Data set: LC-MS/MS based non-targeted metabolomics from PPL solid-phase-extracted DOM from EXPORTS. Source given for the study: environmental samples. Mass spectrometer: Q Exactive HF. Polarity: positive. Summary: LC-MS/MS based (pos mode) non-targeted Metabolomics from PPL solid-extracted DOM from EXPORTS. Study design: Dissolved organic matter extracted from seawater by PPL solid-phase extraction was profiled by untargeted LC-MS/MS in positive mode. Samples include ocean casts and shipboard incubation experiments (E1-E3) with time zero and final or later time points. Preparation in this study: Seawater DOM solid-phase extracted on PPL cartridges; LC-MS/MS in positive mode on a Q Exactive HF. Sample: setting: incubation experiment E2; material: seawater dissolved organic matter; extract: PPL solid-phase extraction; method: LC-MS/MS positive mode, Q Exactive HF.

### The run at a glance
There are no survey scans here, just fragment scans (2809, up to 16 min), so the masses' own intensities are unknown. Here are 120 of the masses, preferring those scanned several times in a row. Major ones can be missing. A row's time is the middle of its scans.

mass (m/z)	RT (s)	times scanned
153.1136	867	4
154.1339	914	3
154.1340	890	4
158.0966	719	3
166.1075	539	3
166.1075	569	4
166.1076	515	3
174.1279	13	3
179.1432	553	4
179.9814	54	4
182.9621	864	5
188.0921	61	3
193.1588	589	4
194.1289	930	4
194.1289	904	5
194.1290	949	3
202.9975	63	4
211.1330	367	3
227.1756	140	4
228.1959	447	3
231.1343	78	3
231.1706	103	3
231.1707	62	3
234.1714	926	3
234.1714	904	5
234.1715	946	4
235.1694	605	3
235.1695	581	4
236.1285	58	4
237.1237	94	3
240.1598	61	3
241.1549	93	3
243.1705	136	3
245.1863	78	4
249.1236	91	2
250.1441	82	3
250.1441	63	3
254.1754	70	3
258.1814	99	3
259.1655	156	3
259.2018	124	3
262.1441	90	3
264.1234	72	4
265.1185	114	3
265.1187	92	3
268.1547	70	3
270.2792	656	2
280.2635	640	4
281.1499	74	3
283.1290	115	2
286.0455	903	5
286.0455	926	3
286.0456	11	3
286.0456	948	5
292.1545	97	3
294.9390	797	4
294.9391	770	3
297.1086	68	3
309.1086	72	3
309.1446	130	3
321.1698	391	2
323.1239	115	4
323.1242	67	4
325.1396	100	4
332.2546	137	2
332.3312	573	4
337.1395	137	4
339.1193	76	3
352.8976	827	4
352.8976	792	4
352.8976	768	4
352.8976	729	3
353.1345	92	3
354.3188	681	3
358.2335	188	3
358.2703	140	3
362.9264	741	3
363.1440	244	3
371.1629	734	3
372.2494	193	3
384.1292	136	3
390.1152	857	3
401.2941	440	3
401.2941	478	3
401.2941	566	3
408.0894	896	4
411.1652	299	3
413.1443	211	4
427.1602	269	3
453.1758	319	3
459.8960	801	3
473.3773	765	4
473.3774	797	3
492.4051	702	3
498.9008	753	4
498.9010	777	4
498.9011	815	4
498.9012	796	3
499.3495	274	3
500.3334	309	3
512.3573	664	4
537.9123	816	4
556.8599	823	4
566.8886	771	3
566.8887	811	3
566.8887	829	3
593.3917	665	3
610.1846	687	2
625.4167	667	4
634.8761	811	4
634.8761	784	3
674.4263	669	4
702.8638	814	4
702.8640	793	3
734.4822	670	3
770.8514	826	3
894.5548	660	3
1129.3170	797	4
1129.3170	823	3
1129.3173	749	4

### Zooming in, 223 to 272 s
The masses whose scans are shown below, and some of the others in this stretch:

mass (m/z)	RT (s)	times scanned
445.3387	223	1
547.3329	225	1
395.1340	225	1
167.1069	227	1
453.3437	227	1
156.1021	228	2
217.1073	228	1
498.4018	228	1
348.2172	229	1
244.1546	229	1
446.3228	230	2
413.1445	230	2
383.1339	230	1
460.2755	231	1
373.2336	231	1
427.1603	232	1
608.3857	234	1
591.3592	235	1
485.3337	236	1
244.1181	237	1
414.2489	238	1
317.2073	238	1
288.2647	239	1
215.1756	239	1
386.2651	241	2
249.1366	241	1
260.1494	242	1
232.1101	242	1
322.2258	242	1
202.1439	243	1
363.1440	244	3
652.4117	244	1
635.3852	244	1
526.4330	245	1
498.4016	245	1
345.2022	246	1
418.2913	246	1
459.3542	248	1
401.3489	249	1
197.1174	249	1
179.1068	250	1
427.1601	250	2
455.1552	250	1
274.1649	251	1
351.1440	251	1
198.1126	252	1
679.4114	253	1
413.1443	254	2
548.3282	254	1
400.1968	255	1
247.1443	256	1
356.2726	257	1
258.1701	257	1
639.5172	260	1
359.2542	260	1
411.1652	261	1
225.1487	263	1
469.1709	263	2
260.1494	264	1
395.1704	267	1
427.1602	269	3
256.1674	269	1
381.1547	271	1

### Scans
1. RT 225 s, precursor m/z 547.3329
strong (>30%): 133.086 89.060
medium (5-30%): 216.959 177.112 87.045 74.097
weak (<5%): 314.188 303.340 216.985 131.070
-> Likely dodecaethylene glycol, OCCOCCOCCOCCOCCOCCOCCOCCOCCOCCOCCOCCO (C24H50O13, [M+H]+). (p = 0.83).
Peak formulas, by exact mass:
  133.086 = C6H13O3+ from *CCOCCOCCO
  89.060 = C4H9O2+ from *CCOCCO
  87.045 = C4H7O2+
Possible structures for C24H50O13 [M+H]+ (probability):
  0.83 dodecaethylene glycol, OCCOCCOCCOCCOCCOCCOCCOCCOCCOCCOCCOCCO
  0.17 none of these

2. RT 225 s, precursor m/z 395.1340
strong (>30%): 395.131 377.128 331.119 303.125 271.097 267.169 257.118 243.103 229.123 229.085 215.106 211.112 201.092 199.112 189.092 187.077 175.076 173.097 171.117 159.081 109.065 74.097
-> Composition C19H23O9+; not identified further. (p = 0.99).
Peak formulas, by exact mass:
  395.131 = C19H23O9+ precursor
  331.119 = C18H19O6+
  303.125 = C17H19O5+
  271.097 = C16H15O4+
  257.118 = C16H17O3+
  243.103 = C15H15O3+
  229.123 = C15H17O2+
  211.112 = C15H15O+
  201.092 = C13H13O2+
  199.112 = C14H15O+
  189.092 = C12H13O2+
  187.077 = C12H11O2+
  175.076 = C11H11O2+
  173.097 = C12H13O+
  171.117 = C13H15+
  159.081 = C11H11O+
  109.065 = C7H9O+

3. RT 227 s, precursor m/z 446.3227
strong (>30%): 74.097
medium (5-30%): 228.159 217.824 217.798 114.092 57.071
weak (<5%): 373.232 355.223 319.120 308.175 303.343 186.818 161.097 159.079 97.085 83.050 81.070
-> Likely formula C22H40N2O6 ([M+NH4]+, ion C22H44N3O6+). This scan alone may not settle the call. (p = 0.88).
Peak formulas, by exact mass:
  114.092 = C6H12NO+
  74.097 = C4H12N+
  57.071 = C4H9+
Possible structures for C22H40N2O6 [M+NH4]+ (probability):
  0.12 CC(C)(C)OC(=O)CCCCC(=O)NCCCCCC(=O)NCCCCCC(=O)O (in silico)
  0.88 none of these

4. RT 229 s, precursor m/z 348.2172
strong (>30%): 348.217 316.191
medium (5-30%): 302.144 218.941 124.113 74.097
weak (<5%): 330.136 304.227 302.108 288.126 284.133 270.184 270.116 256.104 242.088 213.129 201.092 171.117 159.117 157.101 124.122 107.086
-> Likely formula C20H29NO4 ([M+H]+, ion C20H30NO4+). (p = 0.80).
Peak formulas, by exact mass:
  348.217 = C20H30NO4+ precursor
  316.191 = C19H26NO3+
  213.129 = C15H17O+
  171.117 = C13H15+
  157.101 = C12H13+
  124.113 = C8H14N+
  107.086 = C8H11+
  74.097 = C4H12N+

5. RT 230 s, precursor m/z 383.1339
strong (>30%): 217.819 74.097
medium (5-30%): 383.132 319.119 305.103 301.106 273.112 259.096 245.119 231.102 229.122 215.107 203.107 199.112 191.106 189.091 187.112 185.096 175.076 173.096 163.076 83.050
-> Best ion formula, uncertain: C18H23O9+. (p = 0.78).
Peak formulas, by exact mass:
  383.132 = C18H23O9+ precursor
  319.119 = C17H19O6+
  305.103 = C16H17O6+
  273.112 = C16H17O4+
  245.119 = C15H17O3+
  231.102 = C14H15O3+
  229.122 = C15H17O2+
  215.107 = C14H15O2+
  203.107 = C13H15O2+
  199.112 = C14H15O+
  191.106 = C12H15O2+
  187.112 = C13H15O+
  185.096 = C13H13O+
  175.076 = C11H11O2+
  173.096 = C12H13O+
  163.076 = C10H11O2+
  83.050 = C5H7O+
Possible structures for C18H22O9 [M+H]+ (probability):
  0.09 CC(=O)OC1CC2(C)C3(CO3)C1OC1C=C(C)C(=O)C(OC(=O)O)C12CO
  0.04 CC(O)C1OC(=O)C=C2C3(C)C(O)C(O)C(O)C4(C)C(=O)OC(C43)C3OC213
  0.87 none of these

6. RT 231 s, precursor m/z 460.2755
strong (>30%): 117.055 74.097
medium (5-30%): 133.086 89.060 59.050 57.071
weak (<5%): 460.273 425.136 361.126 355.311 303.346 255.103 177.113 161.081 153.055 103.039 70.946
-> Best ion formula, uncertain: C19H42NO11+. (p = 0.79).
Peak formulas, by exact mass:
  460.273 = C19H42NO11+ precursor
  133.086 = C6H13O3+
  117.055 = C5H9O3+
  89.060 = C4H9O2+
  59.050 = C3H7O+
  57.071 = C4H9+

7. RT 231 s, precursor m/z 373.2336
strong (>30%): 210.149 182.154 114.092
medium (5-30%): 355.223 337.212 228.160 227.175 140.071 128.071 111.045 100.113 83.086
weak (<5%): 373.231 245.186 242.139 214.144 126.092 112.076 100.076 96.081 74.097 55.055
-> Tentatively O=C(O)CCCCC(=O)NCCCCCCNC(=O)CCCCC(=O)O or a related isomer (C18H32N2O6, [M+H]+). (p = 0.51).
Peak formulas, by exact mass:
  373.231 = C18H33N2O6+ precursor
  355.223 = C18H31N2O5+
  337.212 = C18H29N2O4+
  245.186 = C12H25N2O3+
  242.139 = C12H20NO4+
  228.160 = C12H22NO3+
  227.175 = C12H23N2O2+
  210.149 = C12H20NO2+
  182.154 = C11H20NO+
  140.071 = C7H10NO2+
  128.071 = C6H10NO2+
  114.092 = C6H12NO+
  111.045 = C6H7O2+
  100.113 = C6H14N+
  100.076 = C5H10NO+
  83.086 = C6H11+
Possible structures for C18H32N2O6 [M+H]+ (probability):
  0.25 O=C(O)CCCCC(=O)NCCCCCCNC(=O)CCCCC(=O)O
  0.75 none of these

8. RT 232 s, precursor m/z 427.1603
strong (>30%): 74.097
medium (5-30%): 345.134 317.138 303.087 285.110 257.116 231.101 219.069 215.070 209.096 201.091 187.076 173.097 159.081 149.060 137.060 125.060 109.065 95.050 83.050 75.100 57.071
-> Composition C20H27O10+; not identified further. This scan alone may not settle the call. Some main peaks are unassigned, so the spectrum may be mixed.

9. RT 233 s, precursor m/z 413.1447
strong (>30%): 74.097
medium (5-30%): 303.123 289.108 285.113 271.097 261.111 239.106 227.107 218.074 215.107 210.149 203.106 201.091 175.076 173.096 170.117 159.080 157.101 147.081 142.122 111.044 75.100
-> Composition C19H25O10+; not identified further. This scan alone may not settle the call. Some main peaks are unassigned, so the spectrum may be mixed.

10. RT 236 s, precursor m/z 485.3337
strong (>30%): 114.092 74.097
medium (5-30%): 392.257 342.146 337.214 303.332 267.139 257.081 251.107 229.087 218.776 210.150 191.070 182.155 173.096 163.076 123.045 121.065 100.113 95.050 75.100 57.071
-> Likely formula C24H44N4O6 ([M+H]+, ion C24H45N4O6+). This scan alone may not settle the call. (p = 0.91).
Peak formulas, by exact mass:
  392.257 = C21H34N3O4+
  337.214 = C18H29N2O4+
  257.081 = C15H13O4+
  251.107 = C17H15O2+
  229.087 = C14H13O3+
  210.150 = C12H20NO2+
  182.155 = C11H20NO+
  173.096 = C12H13O+
  163.076 = C10H11O2+
  123.045 = C7H7O2+
  121.065 = C8H9O+
  114.092 = C6H12NO+
  100.113 = C6H14N+
  95.050 = C6H7O+
  74.097 = C4H12N+
  57.071 = C4H9+

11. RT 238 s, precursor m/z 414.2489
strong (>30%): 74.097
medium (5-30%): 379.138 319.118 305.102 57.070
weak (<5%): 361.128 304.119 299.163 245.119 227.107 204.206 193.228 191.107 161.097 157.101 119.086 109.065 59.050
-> Candidate ion formulas, none certain: C21H36NO7+, score 0.55. Assuming C21H36NO7+: fragment formulas: 191.107 C12H15O2+, 119.086 C9H11+, 57.070 C4H9+.

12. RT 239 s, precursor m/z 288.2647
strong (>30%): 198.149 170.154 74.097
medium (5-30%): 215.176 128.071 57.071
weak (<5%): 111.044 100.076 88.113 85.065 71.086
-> Candidate ion formulas, none certain: C15H34N3O2+, score 0.59. If right, neutral C15H33N3O2, [M+H]+. Assuming C15H34N3O2+: assigned ions: 215.176 C11H23N2O2+, 170.154 C10H20NO+, 128.071 C6H10NO2+, 88.113 C5H14N+, 74.097 C4H12N+, 57.071 C4H9+.

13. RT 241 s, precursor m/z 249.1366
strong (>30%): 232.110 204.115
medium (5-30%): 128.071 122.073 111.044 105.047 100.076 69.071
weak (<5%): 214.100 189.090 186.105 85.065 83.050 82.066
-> Likely formula C11H21ClN2O2 ([M+H]+, ion C11H22ClN2O2+). (p = 0.89).
Peak formulas, by exact mass:
  232.110 = C11H19ClNO2+
  204.115 = C10H19ClNO+
  128.071 = C6H10NO2+
  122.073 = C5H13ClN+
  111.044 = C6H7O2+
  105.047 = C5H10Cl+
  100.076 = C5H10NO+
  69.071 = C5H9+
Possible structures for C11H21ClN2O2 [M+H]+ (probability):
  0.21 NC(=O)CCCCC(=O)NCCCCCCl (in silico)
  0.79 none of these

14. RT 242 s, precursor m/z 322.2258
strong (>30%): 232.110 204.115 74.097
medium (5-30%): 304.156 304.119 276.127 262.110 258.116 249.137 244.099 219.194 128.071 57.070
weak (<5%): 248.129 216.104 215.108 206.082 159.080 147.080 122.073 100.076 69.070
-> Fragments with one fitting formula: 74.097 C4H12N+, 57.070 C4H9+.

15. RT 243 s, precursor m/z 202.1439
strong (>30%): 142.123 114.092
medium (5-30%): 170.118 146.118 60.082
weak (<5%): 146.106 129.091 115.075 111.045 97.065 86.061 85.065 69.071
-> Best ion formula, uncertain: C10H20NO3+. The call may need more than this one scan. (p = 0.84).
Peak formulas, by exact mass:
  170.118 = C9H16NO2+
  146.118 = C7H16NO2+
  142.123 = C8H16NO+
  114.092 = C6H12NO+
  111.045 = C6H7O2+
  69.071 = C5H9+
  60.082 = C3H10N+

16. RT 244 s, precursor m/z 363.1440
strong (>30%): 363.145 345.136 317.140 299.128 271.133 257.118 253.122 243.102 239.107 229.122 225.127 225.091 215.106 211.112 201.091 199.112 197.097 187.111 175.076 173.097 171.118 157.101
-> Likely formula C19H22O7 ([M+H]+, ion C19H23O7+). (p = 0.95).
Peak formulas, by exact mass:
  363.145 = C19H23O7+ precursor
  299.128 = C18H19O4+
  271.133 = C17H19O3+
  257.118 = C16H17O3+
  253.122 = C17H17O2+
  243.102 = C15H15O3+
  239.107 = C16H15O2+
  225.127 = C16H17O+
  225.091 = C15H13O2+
  211.112 = C15H15O+
  201.091 = C13H13O2+
  199.112 = C14H15O+
  197.097 = C14H13O+
  187.111 = C13H15O+
  175.076 = C11H11O2+
  173.097 = C12H13O+
  171.118 = C13H15+
  157.101 = C12H13+

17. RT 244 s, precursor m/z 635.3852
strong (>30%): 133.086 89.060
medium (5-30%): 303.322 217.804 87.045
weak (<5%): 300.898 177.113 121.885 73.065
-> Likely HO-PEG14-OH, OCCOCCOCCOCCOCCOCCOCCOCCOCCOCCOCCOCCOCCOCCO (C28H58O15, [M+H]+). (p = 0.82). Likely class: Organooxygen compounds.
Peak formulas, by exact mass:
  133.086 = C6H13O3+ from *CCOCCOCCO
  89.060 = C4H9O2+ from *CCOCCO
  87.045 = C4H7O2+
Possible structures for C28H58O15 [M+H]+ (probability):
  0.82 HO-PEG14-OH, OCCOCCOCCOCCOCCOCCOCCOCCOCCOCCOCCOCCOCCOCCO
  0.18 none of these

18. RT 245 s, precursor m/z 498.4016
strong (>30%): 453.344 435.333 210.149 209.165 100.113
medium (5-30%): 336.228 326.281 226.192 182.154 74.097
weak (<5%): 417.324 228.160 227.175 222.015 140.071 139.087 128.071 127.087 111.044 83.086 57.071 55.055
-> Mass differences fit C2H7N to 453.344. Fragments with one fitting formula: 100.113 C6H14N+, 74.097 C4H12N+.

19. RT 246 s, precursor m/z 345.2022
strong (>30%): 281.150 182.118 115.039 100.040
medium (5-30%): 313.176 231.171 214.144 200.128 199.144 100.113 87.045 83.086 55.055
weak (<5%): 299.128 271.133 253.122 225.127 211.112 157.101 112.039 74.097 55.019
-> [M+H]+ of C16H28N2O6; best candidate, uncertain: COC(=O)CCC(=O)NCCCCCCNC(=O)CCC(=O)OC. (p = 0.70).
Peak formulas, by exact mass:
  313.176 = C15H25N2O5+
  281.150 = C14H21N2O4+
  231.171 = C11H23N2O3+
  214.144 = C11H20NO3+
  200.128 = C10H18NO3+
  199.144 = C10H19N2O2+
  182.118 = C10H16NO2+
  115.039 = C5H7O3+
  100.113 = C6H14N+
  100.040 = C4H6NO2+
  87.045 = C4H7O2+
  83.086 = C6H11+
  55.055 = C4H7+
Possible structures for C16H28N2O6 [M+H]+ (probability):
  0.70 COC(=O)CCC(=O)NCCCCCCNC(=O)CCC(=O)OC
  0.30 none of these

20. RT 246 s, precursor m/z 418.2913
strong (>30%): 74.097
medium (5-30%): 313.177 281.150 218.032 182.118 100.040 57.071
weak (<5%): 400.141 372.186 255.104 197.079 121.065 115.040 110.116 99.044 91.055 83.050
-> Best ion formula, uncertain: C20H40N3O6+. Another ion of the same compound would help confirm this. (p = 0.82).
Peak formulas, by exact mass:
  182.118 = C10H16NO2+
  100.040 = C4H6NO2+
  74.097 = C4H12N+
  57.071 = C4H9+

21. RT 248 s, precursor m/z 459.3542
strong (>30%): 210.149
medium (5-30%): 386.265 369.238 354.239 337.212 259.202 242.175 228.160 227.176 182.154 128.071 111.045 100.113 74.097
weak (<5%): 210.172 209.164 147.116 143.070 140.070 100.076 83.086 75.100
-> Candidate ion formulas, none certain: C23H47N4O5+, score 0.18. Fragments with one fitting formula: 128.071 C6H10NO2+, 111.045 C6H7O2+, 100.113 C6H14N+, 74.097 C4H12N+.

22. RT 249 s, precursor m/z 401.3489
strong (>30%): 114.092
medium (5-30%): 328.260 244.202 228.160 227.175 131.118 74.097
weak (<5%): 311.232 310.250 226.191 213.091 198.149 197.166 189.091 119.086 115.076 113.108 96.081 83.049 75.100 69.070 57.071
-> Candidate ion formulas, none certain: C21H45N4O3+, score 0.15. Fragments with one fitting formula: 131.118 C6H15N2O+, 114.092 C6H12NO+, 74.097 C4H12N+.

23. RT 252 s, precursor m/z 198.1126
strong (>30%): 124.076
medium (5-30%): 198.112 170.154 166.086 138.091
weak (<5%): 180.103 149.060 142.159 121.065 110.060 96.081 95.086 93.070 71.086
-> Likely formula C10H15NO3 ([M+H]+, ion C10H16NO3+). (p = 0.73).
Peak formulas, by exact mass:
  198.112 = C10H16NO3+ precursor
  166.086 = C9H12NO2+
  138.091 = C8H12NO+
  124.076 = C7H10NO+

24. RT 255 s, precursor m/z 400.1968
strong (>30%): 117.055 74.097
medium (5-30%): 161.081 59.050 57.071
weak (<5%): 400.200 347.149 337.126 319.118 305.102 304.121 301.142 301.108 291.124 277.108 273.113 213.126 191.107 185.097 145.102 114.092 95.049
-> Best ion formula, uncertain: C19H30NO8+. (p = 0.80).
Peak formulas, by exact mass:
  400.200 = C19H30NO8+ precursor
  161.081 = C7H13O4+
  117.055 = C5H9O3+
  59.050 = C3H7O+
  57.071 = C4H9+

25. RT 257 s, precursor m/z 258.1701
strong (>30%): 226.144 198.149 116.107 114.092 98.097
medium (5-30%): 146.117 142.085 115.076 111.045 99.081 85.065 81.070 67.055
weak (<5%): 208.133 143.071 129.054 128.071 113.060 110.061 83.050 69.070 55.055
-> Likely formula C13H23NO4 ([M+H]+, ion C13H24NO4+). (p = 0.86).
Peak formulas, by exact mass:
  226.144 = C12H20NO3+
  198.149 = C11H20NO2+
  146.117 = C7H16NO2+
  143.071 = C7H11O3+
  129.054 = C6H9O3+
  116.107 = C6H14NO+
  115.076 = C6H11O2+
  114.092 = C6H12NO+
  111.045 = C6H7O2+
  99.081 = C6H11O+
  98.097 = C6H12N+
  85.065 = C5H9O+
  83.050 = C5H7O+
  81.070 = C6H9+
  67.055 = C5H7+

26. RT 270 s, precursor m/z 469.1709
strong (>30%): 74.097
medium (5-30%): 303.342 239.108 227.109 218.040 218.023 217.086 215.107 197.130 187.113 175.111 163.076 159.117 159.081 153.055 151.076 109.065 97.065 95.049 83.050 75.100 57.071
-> Best ion formula, uncertain: C22H29O11+. Another ion of the same compound would help confirm this. Some main peaks are unassigned, so the spectrum may be mixed.

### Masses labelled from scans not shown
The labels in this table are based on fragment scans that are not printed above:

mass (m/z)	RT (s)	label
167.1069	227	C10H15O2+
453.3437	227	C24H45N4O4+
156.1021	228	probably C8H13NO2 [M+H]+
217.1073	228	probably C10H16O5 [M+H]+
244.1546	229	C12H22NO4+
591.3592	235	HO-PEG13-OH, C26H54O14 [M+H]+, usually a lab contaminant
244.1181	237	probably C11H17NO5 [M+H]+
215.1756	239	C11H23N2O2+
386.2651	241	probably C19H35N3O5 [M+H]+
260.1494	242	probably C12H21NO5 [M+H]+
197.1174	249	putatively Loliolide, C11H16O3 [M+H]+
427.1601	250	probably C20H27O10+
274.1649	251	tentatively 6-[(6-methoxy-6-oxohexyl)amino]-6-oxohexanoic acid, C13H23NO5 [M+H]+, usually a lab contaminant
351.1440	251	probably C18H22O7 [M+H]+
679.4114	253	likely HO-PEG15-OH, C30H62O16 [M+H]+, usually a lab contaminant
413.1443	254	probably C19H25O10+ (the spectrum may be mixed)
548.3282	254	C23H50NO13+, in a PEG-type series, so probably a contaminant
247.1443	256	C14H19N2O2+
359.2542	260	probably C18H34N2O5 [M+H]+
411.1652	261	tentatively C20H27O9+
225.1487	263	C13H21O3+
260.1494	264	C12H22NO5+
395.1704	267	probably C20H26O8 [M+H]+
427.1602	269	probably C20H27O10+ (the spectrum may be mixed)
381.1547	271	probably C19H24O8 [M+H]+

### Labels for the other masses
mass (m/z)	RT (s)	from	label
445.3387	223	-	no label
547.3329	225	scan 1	likely dodecaethylene glycol, C24H50O13 [M+H]+, usually a lab contaminant
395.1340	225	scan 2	C19H23O9+
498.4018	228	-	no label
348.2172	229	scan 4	probably C20H29NO4 [M+H]+
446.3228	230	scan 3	probably C22H40N2O6 [M+NH4]+
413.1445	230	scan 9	probably C19H25O10+ (the spectrum may be mixed)
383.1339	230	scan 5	tentatively C18H23O9+
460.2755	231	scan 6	tentatively C19H42NO11+, in a PEG-type series, so probably a contaminant
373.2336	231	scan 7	tentatively O=C(O)CCCCC(=O)NCCCCCCNC(=O)CCCCC(=O)O or an isomer, C18H32N2O6 [M+H]+, usually a lab contaminant
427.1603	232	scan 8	probably C20H27O10+ (the spectrum may be mixed)
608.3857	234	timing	probably [M+NH4]+ of the molecule that gives 591.3592 (HO-PEG13-OH), usually a lab contaminant
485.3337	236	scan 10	probably C24H44N4O6 [M+H]+
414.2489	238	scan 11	no label
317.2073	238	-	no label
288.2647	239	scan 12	no label
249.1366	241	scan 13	probably C11H21ClN2O2 [M+H]+
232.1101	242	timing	probably [M+H-NH3]+ of the molecule that gives 249.1366 (C11H21ClN2O2)
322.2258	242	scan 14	no label
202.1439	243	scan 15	tentatively C10H20NO3+
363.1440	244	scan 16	probably C19H22O7 [M+H]+
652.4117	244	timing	probably [M+NH4]+ of the molecule that gives 635.3852 (likely HO-PEG14-OH), usually a lab contaminant
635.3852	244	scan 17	likely HO-PEG14-OH, C28H58O15 [M+H]+, usually a lab contaminant
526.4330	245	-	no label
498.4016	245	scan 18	no label
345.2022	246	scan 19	tentatively COC(=O)CCC(=O)NCCCCCCNC(=O)CCC(=O)OC, C16H28N2O6 [M+H]+, usually a lab contaminant
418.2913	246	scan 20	tentatively C20H40N3O6+
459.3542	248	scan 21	no label
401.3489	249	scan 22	no label
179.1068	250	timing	probably [M+H-H2O]+ of the molecule that gives 197.1174 (putatively Loliolide)
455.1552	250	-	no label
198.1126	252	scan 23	probably C10H15NO3 [M+H]+
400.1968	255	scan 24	tentatively C19H30NO8+
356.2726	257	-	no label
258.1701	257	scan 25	probably C13H23NO4 [M+H]+
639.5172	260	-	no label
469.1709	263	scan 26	tentatively C22H29O11+ (the spectrum may be mixed)
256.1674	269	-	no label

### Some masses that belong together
- At 235 s, 2 masses probably come from one molecule, HO-PEG13-OH (C26H54O14), usually a lab contaminant: 591.3592 [M+H]+ and 608.3857 [M+NH4]+.
- At 241 s, 2 masses probably come from one molecule, C11H21ClN2O2: 249.1366 [M+H]+ and 232.1101 [M+H-NH3]+.
- At 244 s, 2 masses probably come from one molecule, likely HO-PEG14-OH (C28H58O15), usually a lab contaminant: 635.3852 [M+H]+ and 652.4117 [M+NH4]+.
- At 249 s, 2 masses probably come from one molecule, putatively Loliolide (C11H16O3): 197.1174 [M+H]+ and 179.1068 [M+H-H2O]+.